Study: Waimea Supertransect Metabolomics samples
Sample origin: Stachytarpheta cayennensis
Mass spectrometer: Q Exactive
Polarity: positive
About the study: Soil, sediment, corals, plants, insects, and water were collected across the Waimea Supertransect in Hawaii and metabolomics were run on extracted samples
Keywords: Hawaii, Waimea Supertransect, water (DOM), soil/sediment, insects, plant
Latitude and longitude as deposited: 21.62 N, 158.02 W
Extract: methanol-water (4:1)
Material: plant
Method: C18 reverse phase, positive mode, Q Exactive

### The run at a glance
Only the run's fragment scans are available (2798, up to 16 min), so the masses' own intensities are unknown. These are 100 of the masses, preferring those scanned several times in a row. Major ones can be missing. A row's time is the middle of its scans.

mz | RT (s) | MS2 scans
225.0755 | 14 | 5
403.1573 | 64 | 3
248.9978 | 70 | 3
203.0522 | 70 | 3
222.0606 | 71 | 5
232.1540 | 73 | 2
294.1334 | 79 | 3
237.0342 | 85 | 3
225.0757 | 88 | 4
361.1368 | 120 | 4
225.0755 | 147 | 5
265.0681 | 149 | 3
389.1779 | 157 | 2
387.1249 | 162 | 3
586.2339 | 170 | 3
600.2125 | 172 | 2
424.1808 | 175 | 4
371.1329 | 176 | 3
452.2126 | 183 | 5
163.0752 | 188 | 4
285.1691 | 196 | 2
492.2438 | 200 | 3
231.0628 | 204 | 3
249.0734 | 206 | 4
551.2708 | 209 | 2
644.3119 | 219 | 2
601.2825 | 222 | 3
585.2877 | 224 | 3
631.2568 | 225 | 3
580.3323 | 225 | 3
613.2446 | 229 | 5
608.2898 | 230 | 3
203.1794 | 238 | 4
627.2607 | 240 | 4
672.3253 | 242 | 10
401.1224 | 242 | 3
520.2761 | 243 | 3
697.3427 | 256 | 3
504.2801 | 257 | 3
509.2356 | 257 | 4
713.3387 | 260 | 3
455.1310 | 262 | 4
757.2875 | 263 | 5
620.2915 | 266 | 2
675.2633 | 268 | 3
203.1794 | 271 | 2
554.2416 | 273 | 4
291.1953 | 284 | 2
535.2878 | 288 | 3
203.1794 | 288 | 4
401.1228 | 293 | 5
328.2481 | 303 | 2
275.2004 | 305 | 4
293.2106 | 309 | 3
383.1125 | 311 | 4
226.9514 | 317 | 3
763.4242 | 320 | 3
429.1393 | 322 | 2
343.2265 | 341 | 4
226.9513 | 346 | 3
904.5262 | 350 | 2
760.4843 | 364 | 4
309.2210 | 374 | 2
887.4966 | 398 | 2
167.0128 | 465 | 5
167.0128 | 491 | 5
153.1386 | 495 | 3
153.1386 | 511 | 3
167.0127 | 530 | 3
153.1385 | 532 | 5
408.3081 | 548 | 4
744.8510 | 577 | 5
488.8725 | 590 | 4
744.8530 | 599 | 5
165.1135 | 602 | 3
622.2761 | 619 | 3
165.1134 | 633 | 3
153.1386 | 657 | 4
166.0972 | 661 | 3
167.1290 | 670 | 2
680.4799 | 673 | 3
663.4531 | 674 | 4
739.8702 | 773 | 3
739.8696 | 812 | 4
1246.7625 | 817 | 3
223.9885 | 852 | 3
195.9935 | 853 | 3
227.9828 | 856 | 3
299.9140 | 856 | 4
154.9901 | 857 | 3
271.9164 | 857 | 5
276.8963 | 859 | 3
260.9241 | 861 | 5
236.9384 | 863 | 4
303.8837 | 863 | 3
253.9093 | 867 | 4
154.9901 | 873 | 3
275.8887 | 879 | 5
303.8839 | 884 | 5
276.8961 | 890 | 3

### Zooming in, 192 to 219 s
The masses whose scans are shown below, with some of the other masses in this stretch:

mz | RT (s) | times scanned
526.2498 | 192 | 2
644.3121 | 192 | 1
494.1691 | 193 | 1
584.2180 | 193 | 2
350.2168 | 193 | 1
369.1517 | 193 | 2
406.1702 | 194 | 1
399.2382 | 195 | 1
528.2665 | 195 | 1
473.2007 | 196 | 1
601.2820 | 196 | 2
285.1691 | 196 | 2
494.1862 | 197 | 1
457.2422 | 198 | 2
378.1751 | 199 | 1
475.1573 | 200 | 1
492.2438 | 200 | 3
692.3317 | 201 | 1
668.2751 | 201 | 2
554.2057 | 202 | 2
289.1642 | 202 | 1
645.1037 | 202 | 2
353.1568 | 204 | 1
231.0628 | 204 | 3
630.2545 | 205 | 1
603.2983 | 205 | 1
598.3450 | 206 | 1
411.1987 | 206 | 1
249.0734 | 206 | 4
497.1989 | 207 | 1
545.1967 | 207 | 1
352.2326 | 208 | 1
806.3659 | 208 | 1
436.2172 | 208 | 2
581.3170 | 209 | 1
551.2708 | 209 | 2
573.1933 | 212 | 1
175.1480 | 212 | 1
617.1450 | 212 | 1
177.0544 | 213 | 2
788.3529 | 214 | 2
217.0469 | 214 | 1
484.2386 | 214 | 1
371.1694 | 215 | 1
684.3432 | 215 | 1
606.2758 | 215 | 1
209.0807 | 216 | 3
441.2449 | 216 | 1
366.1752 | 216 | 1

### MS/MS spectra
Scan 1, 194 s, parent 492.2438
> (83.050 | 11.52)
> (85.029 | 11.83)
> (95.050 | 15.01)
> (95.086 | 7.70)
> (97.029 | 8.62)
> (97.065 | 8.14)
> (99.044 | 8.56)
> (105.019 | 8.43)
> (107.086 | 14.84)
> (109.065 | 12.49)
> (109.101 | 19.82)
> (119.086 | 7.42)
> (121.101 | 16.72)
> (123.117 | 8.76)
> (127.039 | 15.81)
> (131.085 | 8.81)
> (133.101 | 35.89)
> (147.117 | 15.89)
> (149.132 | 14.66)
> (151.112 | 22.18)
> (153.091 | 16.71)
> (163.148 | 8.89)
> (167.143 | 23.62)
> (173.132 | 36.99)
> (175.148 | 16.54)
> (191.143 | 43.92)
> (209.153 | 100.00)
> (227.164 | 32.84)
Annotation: Ion C22H38NO11+, likely [M+NH4]+ of C22H34O11; structure open. (p = 0.96).
Peak formulas, by exact mass:
  m/z 83.050 C5H7O+
  m/z 85.029 C4H5O2+
  m/z 95.050 C6H7O+
  m/z 95.086 C7H11+
  m/z 97.029 C5H5O2+
  m/z 97.065 C6H9O+
  m/z 99.044 C5H7O2+
  m/z 105.019 C3H5O4+
  m/z 107.086 C8H11+
  m/z 109.065 C7H9O+
  m/z 109.101 C8H13+
  m/z 119.086 C9H11+
  m/z 121.101 C9H13+
  m/z 123.117 C9H15+
  m/z 127.039 C6H7O3+
  m/z 131.085 C10H11+
  m/z 133.101 C10H13+
  m/z 147.117 C11H15+
  m/z 149.132 C11H17+
  m/z 151.112 C10H15O+
  m/z 153.091 C9H13O2+
  m/z 163.148 C12H19+
  m/z 167.143 C11H19O+
  m/z 173.132 C13H17+
  m/z 175.148 C13H19+
  m/z 191.143 C13H19O+
  m/z 209.153 C13H21O2+
  m/z 227.164 C13H23O3+

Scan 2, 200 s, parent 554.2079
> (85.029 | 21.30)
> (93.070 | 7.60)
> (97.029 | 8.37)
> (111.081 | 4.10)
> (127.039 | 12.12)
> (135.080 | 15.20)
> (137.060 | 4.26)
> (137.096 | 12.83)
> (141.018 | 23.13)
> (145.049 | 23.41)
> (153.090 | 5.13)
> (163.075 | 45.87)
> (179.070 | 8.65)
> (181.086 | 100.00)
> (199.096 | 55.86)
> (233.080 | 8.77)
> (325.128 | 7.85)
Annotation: Ion formula probably C22H36NO15+. This ion alone may not settle the call. (p = 0.87).
Peak formulas, by exact mass:
  m/z 85.029 C4H5O2+
  m/z 93.070 C7H9+
  m/z 97.029 C5H5O2+
  m/z 111.081 C7H11O+
  m/z 127.039 C6H7O3+
  m/z 135.080 C9H11O+
  m/z 137.060 C8H9O2+
  m/z 137.096 C9H13O+
  m/z 141.018 C6H5O4+
  m/z 145.049 C6H9O4+
  m/z 153.090 C9H13O2+
  m/z 163.075 C10H11O2+
  m/z 179.070 C10H11O3+
  m/z 181.086 C10H13O3+
  m/z 199.096 C10H15O4+
  m/z 325.128 C16H21O7+

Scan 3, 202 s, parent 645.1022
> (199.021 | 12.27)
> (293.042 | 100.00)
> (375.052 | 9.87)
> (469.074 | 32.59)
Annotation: Tentatively O=C(O)C1OC(Oc2cc3oc(-c4ccccc4)cc(=O)c3c(O)c2OC2OC(C(=O)O)C(O)C(O)C2O)C(O)C(O)C1O or a related isomer (C27H26O17, [M+Na]+). (p = 0.50).
Peak formulas, by exact mass:
  m/z 199.021 C6H8NaO6+
  m/z 293.042 C15H10NaO5+
  m/z 375.052 C21H11O7+
  m/z 469.074 C21H18NaO11+

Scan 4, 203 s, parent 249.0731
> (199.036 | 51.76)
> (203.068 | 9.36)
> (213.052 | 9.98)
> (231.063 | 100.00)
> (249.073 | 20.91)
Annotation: [M+Na]+ of C11H14O5; best candidate, uncertain: Genipin, COC(=O)C1=COC(O)C2C(CO)=CCC12. (p = 0.58). Class: Prenol lipids.
Peak formulas, by exact mass:
  m/z 203.068 C10H12NaO3+ loss of CH2O2
  m/z 231.063 C11H12NaO4+ loss of H2O
  m/z 249.073 precursor
Structure candidates for C11H14O5 [M+Na]+, most likely first:
  0.58 Genipin, COC(=O)C1=COC(O)C2C(CO)=CCC12
  0.07 COC(=O)C1=C2CCC(C)=C2C(O)OC1O
  0.35 none of these

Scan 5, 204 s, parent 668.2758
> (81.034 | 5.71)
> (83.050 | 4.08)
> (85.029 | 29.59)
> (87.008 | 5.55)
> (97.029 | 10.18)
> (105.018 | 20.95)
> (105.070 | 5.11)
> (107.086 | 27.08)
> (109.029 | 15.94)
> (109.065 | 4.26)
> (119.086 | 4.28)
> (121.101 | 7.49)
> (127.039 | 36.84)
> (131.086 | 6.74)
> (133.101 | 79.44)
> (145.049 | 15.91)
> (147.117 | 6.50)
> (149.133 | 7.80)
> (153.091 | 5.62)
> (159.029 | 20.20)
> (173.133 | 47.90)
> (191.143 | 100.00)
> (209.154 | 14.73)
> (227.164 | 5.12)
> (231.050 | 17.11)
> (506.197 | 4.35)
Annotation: Ion C28H46NO17+, likely [M+NH4]+ of C28H42O17; structure open. (p = 0.92).
Peak formulas, by exact mass:
  m/z 81.034 C5H5O+
  m/z 83.050 C5H7O+
  m/z 85.029 C4H5O2+
  m/z 87.008 C3H3O3+
  m/z 97.029 C5H5O2+
  m/z 105.018 C3H5O4+
  m/z 105.070 C8H9+
  m/z 107.086 C8H11+
  m/z 109.029 C6H5O2+
  m/z 109.065 C7H9O+
  m/z 119.086 C9H11+
  m/z 121.101 C9H13+
  m/z 127.039 C6H7O3+
  m/z 131.086 C10H11+
  m/z 133.101 C10H13+
  m/z 145.049 C6H9O4+
  m/z 147.117 C11H15+
  m/z 149.133 C11H17+
  m/z 153.091 C9H13O2+
  m/z 159.029 C6H7O5+
  m/z 173.133 C13H17+
  m/z 191.143 C13H19O+
  m/z 209.154 C13H21O2+
  m/z 227.164 C13H23O3+
  m/z 231.050 C9H11O7+

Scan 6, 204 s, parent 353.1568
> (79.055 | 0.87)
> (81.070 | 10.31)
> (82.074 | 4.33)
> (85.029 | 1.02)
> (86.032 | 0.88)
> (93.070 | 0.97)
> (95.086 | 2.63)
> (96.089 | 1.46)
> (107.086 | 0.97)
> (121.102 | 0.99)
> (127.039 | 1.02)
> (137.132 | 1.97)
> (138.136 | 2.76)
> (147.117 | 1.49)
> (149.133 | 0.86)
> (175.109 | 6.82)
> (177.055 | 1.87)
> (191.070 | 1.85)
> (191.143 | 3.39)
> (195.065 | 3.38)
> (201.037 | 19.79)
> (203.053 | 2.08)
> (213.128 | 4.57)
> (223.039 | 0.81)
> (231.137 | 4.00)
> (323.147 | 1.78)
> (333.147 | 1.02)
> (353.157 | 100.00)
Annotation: Ion C16H26NaO7+, likely [M+Na]+ of C16H26O7; structure open. (p = 0.94).
Peak formulas, by exact mass:
  m/z 79.055 C6H7+
  m/z 81.070 C6H9+
  m/z 85.029 C4H5O2+
  m/z 93.070 C7H9+
  m/z 95.086 C7H11+
  m/z 107.086 C8H11+
  m/z 121.102 C9H13+
  m/z 127.039 C6H7O3+
  m/z 137.132 C10H17+
  m/z 147.117 C11H15+
  m/z 149.133 C11H17+
  m/z 175.109 C10H16NaO+
  m/z 177.055 C10H9O3+
  m/z 191.070 C11H11O3+
  m/z 191.143 C13H19O+
  m/z 195.065 C10H11O4+
  m/z 201.037 C6H10NaO6+
  m/z 203.053 C6H12NaO6+
  m/z 213.128 C15H17O+
  m/z 323.147 C15H24NaO6+ loss of CH2O
  m/z 353.157 precursor

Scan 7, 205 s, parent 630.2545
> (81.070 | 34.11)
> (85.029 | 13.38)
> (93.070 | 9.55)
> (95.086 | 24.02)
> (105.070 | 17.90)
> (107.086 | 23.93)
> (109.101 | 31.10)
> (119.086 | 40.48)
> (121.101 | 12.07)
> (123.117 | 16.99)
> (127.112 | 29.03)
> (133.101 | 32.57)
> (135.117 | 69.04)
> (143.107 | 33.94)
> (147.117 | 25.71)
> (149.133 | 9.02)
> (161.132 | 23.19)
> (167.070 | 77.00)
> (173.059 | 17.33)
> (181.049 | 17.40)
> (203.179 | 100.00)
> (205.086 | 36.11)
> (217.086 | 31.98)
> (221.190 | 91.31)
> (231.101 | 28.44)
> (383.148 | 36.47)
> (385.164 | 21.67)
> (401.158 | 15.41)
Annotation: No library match. Tentative formulas, best first: C32H40NO12+, score 0.50. Fragments with one fitting formula: 161.132 C12H17+, 149.133 C11H17+, 147.117 C11H15+, 143.107 C8H15O2+, 135.117 C10H15+, 133.101 C10H13+, 127.112 C8H15O+, 123.117 C9H15+, 121.101 C9H13+, 119.086 C9H11+, 109.101 C8H13+, 107.086 C8H11+, 105.070 C8H9+, 95.086 C7H11+, 93.070 C7H9+, 85.029 C4H5O2+, 81.070 C6H9+.

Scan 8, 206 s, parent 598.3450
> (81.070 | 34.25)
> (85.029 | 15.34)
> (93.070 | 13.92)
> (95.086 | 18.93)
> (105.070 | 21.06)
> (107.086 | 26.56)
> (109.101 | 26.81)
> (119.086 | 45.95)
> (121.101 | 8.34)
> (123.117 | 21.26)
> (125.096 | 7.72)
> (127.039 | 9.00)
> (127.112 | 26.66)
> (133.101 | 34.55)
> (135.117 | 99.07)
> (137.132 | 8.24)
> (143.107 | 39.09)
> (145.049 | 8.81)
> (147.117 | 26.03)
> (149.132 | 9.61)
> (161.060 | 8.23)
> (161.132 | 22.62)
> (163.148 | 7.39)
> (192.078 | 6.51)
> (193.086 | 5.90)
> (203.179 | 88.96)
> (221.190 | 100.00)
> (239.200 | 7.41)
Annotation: Ion C27H52NO13+, likely [M+NH4]+ of C27H48O13; structure open. (p = 0.99).
Peak formulas, by exact mass:
  m/z 81.070 C6H9+
  m/z 85.029 C4H5O2+
  m/z 93.070 C7H9+
  m/z 95.086 C7H11+
  m/z 105.070 C8H9+
  m/z 107.086 C8H11+
  m/z 109.101 C8H13+
  m/z 119.086 C9H11+
  m/z 121.101 C9H13+
  m/z 123.117 C9H15+
  m/z 125.096 C8H13O+
  m/z 127.039 C6H7O3+
  m/z 127.112 C8H15O+
  m/z 133.101 C10H13+
  m/z 135.117 C10H15+
  m/z 137.132 C10H17+
  m/z 143.107 C8H15O2+
  m/z 145.049 C6H9O4+
  m/z 147.117 C11H15+
  m/z 149.132 C11H17+
  m/z 161.060 C10H9O2+
  m/z 161.132 C12H17+
  m/z 163.148 C12H19+
  m/z 193.086 C11H13O3+
  m/z 203.179 C15H23+
  m/z 221.190 C15H25O+

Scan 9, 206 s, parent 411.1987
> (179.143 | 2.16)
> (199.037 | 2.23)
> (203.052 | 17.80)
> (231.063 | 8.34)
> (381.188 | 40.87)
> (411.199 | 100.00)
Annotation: Ion C19H32NaO8+, likely [M+Na]+ of C19H32O8; structure open. (p = 0.99).
Peak formulas, by exact mass:
  m/z 179.143 C12H19O+
  m/z 203.052 C6H12NaO6+
  m/z 381.188 C18H30NaO7+ loss of CH2O
  m/z 411.199 precursor

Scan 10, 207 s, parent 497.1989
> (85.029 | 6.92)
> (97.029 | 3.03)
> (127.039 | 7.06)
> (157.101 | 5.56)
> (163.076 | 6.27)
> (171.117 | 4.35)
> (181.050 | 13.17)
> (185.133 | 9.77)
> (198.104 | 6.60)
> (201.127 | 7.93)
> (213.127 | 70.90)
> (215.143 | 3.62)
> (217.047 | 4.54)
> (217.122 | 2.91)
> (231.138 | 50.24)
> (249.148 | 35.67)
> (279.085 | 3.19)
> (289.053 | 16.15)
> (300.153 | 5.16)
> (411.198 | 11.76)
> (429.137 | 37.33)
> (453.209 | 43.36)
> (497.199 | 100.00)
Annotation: Ion C22H34NaO11+, likely [M+Na]+ of C22H34O11; structure open. This ion alone may not settle the call. (p = 0.91).
Peak formulas, by exact mass:
  m/z 85.029 C4H5O2+
  m/z 97.029 C5H5O2+
  m/z 127.039 C6H7O3+
  m/z 157.101 C12H13+
  m/z 163.076 C10H11O2+
  m/z 171.117 C13H15+
  m/z 181.050 C9H9O4+
  m/z 185.133 C14H17+
  m/z 201.127 C14H17O+
  m/z 213.127 C15H17O+
  m/z 215.143 C15H19O+
  m/z 217.047 C10H10NaO4+
  m/z 217.122 C14H17O2+
  m/z 231.138 C15H19O2+
  m/z 279.085 C12H16NaO6+
  m/z 289.053 C9H14NaO9+
  m/z 429.137 C17H26NaO11+ loss of C5H8
  m/z 453.209 C21H34NaO9+ loss of CO2
  m/z 497.199 precursor

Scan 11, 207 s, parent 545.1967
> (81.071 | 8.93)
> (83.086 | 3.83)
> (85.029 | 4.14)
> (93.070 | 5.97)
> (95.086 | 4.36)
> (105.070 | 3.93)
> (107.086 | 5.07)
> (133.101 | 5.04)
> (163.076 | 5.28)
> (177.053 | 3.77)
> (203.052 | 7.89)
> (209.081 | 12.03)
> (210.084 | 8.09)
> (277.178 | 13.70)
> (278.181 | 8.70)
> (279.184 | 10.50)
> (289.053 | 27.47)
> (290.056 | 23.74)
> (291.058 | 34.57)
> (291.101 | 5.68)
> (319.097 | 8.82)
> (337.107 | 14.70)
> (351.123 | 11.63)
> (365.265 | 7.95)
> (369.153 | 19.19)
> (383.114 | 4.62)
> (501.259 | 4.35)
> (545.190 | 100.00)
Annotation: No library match. No confident formula. Fragments with one fitting formula: 133.101 C10H13+, 107.086 C8H11+, 105.070 C8H9+, 95.086 C7H11+, 93.070 C7H9+, 85.029 C4H5O2+, 83.086 C6H11+, 81.071 C6H9+.

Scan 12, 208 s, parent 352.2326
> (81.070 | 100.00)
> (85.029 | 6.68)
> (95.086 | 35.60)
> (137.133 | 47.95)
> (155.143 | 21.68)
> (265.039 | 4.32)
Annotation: Ion C16H34NO7+, likely [M+NH4]+ of C16H30O7; structure open. (p = 0.97).
Peak formulas, by exact mass:
  m/z 81.070 C6H9+
  m/z 85.029 C4H5O2+
  m/z 95.086 C7H11+
  m/z 137.133 C10H17+
  m/z 155.143 C10H19O+

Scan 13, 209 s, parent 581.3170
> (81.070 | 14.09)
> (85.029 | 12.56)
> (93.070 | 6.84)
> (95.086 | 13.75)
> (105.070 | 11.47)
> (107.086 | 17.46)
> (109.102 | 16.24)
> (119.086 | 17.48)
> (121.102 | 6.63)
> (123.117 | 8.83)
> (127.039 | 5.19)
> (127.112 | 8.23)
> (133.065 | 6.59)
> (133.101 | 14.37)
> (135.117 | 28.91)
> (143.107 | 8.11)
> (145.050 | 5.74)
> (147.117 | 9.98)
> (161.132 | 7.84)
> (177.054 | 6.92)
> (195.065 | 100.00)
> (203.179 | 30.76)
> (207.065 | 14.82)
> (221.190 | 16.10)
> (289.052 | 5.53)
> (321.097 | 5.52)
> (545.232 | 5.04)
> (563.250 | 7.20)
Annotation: Comes out with scan 8, and together they fit one molecule, C27H48O13, as [M+NH4]+ there and [M+H]+ here. That would make the ion C27H49O13+.
Peak formulas, by exact mass:
  m/z 81.070 C6H9+
  m/z 85.029 C4H5O2+
  m/z 93.070 C7H9+
  m/z 95.086 C7H11+
  m/z 105.070 C8H9+
  m/z 107.086 C8H11+
  m/z 109.102 C8H13+
  m/z 119.086 C9H11+
  m/z 121.102 C9H13+
  m/z 123.117 C9H15+
  m/z 127.039 C6H7O3+
  m/z 127.112 C8H15O+
  m/z 133.065 C9H9O+
  m/z 133.101 C10H13+
  m/z 135.117 C10H15+
  m/z 143.107 C8H15O2+
  m/z 145.050 C6H9O4+
  m/z 147.117 C11H15+
  m/z 161.132 C12H17+
  m/z 177.054 C10H9O3+
  m/z 195.065 C10H11O4+
  m/z 203.179 C15H23+
  m/z 207.065 C11H11O4+
  m/z 221.190 C15H25O+

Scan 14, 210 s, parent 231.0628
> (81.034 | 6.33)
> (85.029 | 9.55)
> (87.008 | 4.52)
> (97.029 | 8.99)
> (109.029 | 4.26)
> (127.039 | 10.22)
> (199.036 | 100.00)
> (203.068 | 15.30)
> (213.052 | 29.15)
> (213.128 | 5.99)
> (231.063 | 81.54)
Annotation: Ion C11H12NaO4+, likely [M+Na]+ of C11H12O4; structure open. A better scan would help confirm this. (p = 0.79).
Peak formulas, by exact mass:
  m/z 81.034 C5H5O+
  m/z 85.029 C4H5O2+
  m/z 87.008 C3H3O3+
  m/z 97.029 C5H5O2+
  m/z 109.029 C6H5O2+
  m/z 127.039 C6H7O3+
  m/z 199.036 C10H8NaO3+ loss of CH4O
  m/z 203.068 C10H12NaO3+ loss of CO
  m/z 213.052 C11H10NaO3+ loss of H2O
  m/z 231.063 precursor

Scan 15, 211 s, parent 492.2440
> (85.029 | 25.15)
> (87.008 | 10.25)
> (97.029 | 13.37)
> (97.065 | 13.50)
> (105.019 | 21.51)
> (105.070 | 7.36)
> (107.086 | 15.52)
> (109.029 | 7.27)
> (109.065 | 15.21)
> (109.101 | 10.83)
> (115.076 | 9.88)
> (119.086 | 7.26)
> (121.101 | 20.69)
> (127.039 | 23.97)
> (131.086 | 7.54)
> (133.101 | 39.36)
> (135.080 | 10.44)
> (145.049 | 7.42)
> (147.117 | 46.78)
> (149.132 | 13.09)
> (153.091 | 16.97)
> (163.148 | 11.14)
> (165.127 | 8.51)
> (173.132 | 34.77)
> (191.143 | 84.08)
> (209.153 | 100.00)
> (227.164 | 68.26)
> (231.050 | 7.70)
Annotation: Ion C22H38NO11+, likely [M+NH4]+ of C22H34O11; structure open. (p = 0.99).
Peak formulas, by exact mass:
  m/z 85.029 C4H5O2+
  m/z 87.008 C3H3O3+
  m/z 97.029 C5H5O2+
  m/z 97.065 C6H9O+
  m/z 105.019 C3H5O4+
  m/z 105.070 C8H9+
  m/z 107.086 C8H11+
  m/z 109.029 C6H5O2+
  m/z 109.065 C7H9O+
  m/z 109.101 C8H13+
  m/z 115.076 C6H11O2+
  m/z 119.086 C9H11+
  m/z 121.101 C9H13+
  m/z 127.039 C6H7O3+
  m/z 131.086 C10H11+
  m/z 133.101 C10H13+
  m/z 135.080 C9H11O+
  m/z 145.049 C6H9O4+
  m/z 147.117 C11H15+
  m/z 149.132 C11H17+
  m/z 153.091 C9H13O2+
  m/z 163.148 C12H19+
  m/z 165.127 C11H17O+
  m/z 173.132 C13H17+
  m/z 191.143 C13H19O+
  m/z 209.153 C13H21O2+
  m/z 227.164 C13H23O3+
  m/z 231.050 C9H11O7+

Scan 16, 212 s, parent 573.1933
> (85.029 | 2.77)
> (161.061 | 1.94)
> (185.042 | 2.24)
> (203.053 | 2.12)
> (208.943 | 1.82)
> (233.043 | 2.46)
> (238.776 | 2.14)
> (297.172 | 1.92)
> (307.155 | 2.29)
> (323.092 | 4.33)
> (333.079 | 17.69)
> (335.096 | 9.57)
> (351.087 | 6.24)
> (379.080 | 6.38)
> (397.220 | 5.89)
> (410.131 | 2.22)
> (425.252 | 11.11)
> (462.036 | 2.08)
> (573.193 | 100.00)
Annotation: Tentatively Isoeucommin A, COc1cc(C2OCC3C(c4cc(OC)c(O)c(OC)c4)OCC23)ccc1OC1OC(CO)C(O)C(O)C1O or a related isomer (C27H34O12, [M+Na]+). This ion alone may not settle the call. (p = 0.51).
Peak formulas, by exact mass:
  m/z 85.029 C4H5O2+
  m/z 185.042 C6H10NaO5+
  m/z 203.053 C6H12NaO6+
  m/z 233.043 C10H10NaO5+
  m/z 307.155 C17H23O5+
  m/z 323.092 C19H15O5+
  m/z 333.079 C11H18NaO10+
  m/z 335.096 C11H20NaO10+
  m/z 379.080 C19H16NaO7+
  m/z 573.193 precursor

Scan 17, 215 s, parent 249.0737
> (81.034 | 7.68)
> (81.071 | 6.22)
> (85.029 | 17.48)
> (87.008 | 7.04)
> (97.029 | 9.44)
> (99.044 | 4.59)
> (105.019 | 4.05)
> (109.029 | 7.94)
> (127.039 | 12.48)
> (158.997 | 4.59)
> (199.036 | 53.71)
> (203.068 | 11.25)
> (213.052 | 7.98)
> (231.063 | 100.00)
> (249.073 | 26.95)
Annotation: Ion C11H14NaO5+, likely [M+Na]+ of C11H14O5; structure open. (p = 0.74).
Peak formulas, by exact mass:
  m/z 81.034 C5H5O+
  m/z 81.071 C6H9+
  m/z 85.029 C4H5O2+
  m/z 87.008 C3H3O3+
  m/z 97.029 C5H5O2+
  m/z 99.044 C5H7O2+
  m/z 105.019 C3H5O4+
  m/z 109.029 C6H5O2+
  m/z 127.039 C6H7O3+
  m/z 203.068 C10H12NaO3+ loss of CH2O2
  m/z 231.063 C11H12NaO4+ loss of H2O
  m/z 249.073 precursor

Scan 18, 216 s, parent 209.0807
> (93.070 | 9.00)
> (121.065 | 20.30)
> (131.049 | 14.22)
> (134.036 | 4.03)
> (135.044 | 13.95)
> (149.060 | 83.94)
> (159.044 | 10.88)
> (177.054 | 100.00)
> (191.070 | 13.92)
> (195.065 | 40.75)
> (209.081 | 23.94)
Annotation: Ion formula C11H13O4+; adduct and structure open. (p = 1.00).
Peak formulas, by exact mass:
  m/z 93.070 C7H9+
  m/z 121.065 C8H9O+ loss of C3H4O3
  m/z 131.049 C9H7O+ loss of C2H6O3
  m/z 135.044 C8H7O2+ loss of C3H6O2
  m/z 149.060 C9H9O2+ loss of C2H4O2
  m/z 159.044 C10H7O2+
  m/z 177.054 C10H9O3+ loss of CH4O
  m/z 191.070 C11H11O3+ loss of H2O
  m/z 195.065 C10H11O4+ loss of CH2
  m/z 209.081 precursor

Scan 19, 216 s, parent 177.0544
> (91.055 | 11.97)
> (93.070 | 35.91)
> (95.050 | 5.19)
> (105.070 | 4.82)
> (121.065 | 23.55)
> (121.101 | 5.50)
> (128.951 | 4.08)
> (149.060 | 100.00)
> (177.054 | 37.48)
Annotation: Ion formula C10H9O3+; adduct and structure open. (p = 1.00).
Peak formulas, by exact mass:
  m/z 91.055 C7H7+ loss of C3H2O3
  m/z 93.070 C7H9+ loss of C3O3
  m/z 95.050 C6H7O+ loss of C4H2O2
  m/z 105.070 C8H9+ loss of C2O3
  m/z 121.065 C8H9O+ loss of C2O2
  m/z 149.060 C9H9O2+ loss of CO
  m/z 177.054 precursor

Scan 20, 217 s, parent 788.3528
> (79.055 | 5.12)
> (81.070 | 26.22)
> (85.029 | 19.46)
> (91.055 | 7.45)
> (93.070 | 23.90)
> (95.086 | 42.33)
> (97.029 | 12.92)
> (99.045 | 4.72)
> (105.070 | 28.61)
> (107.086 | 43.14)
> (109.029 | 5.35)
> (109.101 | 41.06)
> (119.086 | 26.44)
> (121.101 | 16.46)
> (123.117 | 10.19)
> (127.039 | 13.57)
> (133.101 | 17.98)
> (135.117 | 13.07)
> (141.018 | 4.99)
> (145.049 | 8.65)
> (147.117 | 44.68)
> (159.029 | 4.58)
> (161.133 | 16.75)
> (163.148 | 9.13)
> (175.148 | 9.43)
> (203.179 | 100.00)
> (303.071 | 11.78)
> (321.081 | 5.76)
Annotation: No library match. No confident formula. Fragments with one fitting formula: 163.148 C12H19+, 161.133 C12H17+, 147.117 C11H15+, 135.117 C10H15+, 133.101 C10H13+, 127.039 C6H7O3+, 123.117 C9H15+, 121.101 C9H13+, 119.086 C9H11+, 109.101 C8H13+, 109.029 C6H5O2+, 107.086 C8H11+, 105.070 C8H9+, 97.029 C5H5O2+, 95.086 C7H11+, 93.070 C7H9+, 91.055 C7H7+, 85.029 C4H5O2+, 81.070 C6H9+, 79.055 C6H7+.

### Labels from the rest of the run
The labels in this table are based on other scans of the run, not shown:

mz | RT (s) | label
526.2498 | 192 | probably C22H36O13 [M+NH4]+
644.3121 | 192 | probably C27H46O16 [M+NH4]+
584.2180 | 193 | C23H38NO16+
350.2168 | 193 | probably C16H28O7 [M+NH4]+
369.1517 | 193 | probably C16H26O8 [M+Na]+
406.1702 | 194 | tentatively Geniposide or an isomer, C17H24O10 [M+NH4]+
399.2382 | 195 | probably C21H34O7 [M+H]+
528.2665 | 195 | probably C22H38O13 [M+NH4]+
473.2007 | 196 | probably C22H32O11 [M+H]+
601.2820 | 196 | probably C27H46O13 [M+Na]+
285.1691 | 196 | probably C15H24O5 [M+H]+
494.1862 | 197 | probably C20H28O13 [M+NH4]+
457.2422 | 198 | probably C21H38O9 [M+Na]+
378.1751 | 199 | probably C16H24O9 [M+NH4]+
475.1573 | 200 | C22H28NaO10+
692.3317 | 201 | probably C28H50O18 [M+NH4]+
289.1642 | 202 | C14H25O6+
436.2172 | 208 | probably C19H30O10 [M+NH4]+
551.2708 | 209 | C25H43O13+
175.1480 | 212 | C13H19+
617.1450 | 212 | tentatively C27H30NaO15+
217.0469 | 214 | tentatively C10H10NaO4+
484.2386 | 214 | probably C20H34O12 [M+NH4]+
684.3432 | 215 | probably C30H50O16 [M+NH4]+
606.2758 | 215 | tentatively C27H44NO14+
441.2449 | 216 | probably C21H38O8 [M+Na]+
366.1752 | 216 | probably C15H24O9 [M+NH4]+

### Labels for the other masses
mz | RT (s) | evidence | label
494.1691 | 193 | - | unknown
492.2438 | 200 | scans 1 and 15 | probably C22H34O11 [M+NH4]+
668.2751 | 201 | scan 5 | probably C28H42O17 [M+NH4]+
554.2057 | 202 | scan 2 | tentatively C22H36NO15+
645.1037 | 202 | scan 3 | tentatively O=C(O)C1OC(Oc2cc3oc(-c4ccccc4)cc(=O)c3c(O)c2OC2OC(C(=O)O)C(O)C(O)C2O)C(O)C(O)C1O or an isomer, C27H26O17 [M+Na]+
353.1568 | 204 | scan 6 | probably C16H26O7 [M+Na]+
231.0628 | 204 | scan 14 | probably C11H12O4 [M+Na]+
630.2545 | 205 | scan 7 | unknown
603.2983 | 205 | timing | probably [M+Na]+ of the molecule that gives 581.3170 (C27H48O13)
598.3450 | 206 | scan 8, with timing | probably [M+NH4]+ of the molecule that gives 581.3170 (C27H48O13)
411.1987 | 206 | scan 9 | probably C19H32O8 [M+Na]+
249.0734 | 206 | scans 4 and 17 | tentatively Genipin, C11H14O5 [M+Na]+
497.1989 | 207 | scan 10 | probably C22H34O11 [M+Na]+
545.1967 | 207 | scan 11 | unknown
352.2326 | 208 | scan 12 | probably C16H30O7 [M+NH4]+
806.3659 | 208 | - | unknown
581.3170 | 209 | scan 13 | probably C27H48O13 [M+H]+
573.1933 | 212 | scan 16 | tentatively Isoeucommin A or an isomer, C27H34O12 [M+Na]+
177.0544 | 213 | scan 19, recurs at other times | C10H9O3+ (perhaps background, or a peak's tail)
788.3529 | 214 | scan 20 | unknown
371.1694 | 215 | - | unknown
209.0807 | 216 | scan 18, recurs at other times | C11H13O4+ (perhaps background, or a peak's tail)

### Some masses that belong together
- At 209 s, 3 masses probably come from one molecule, C27H48O13: 581.3170 [M+H]+, 603.2983 [M+Na]+ and 598.3450 [M+NH4]+.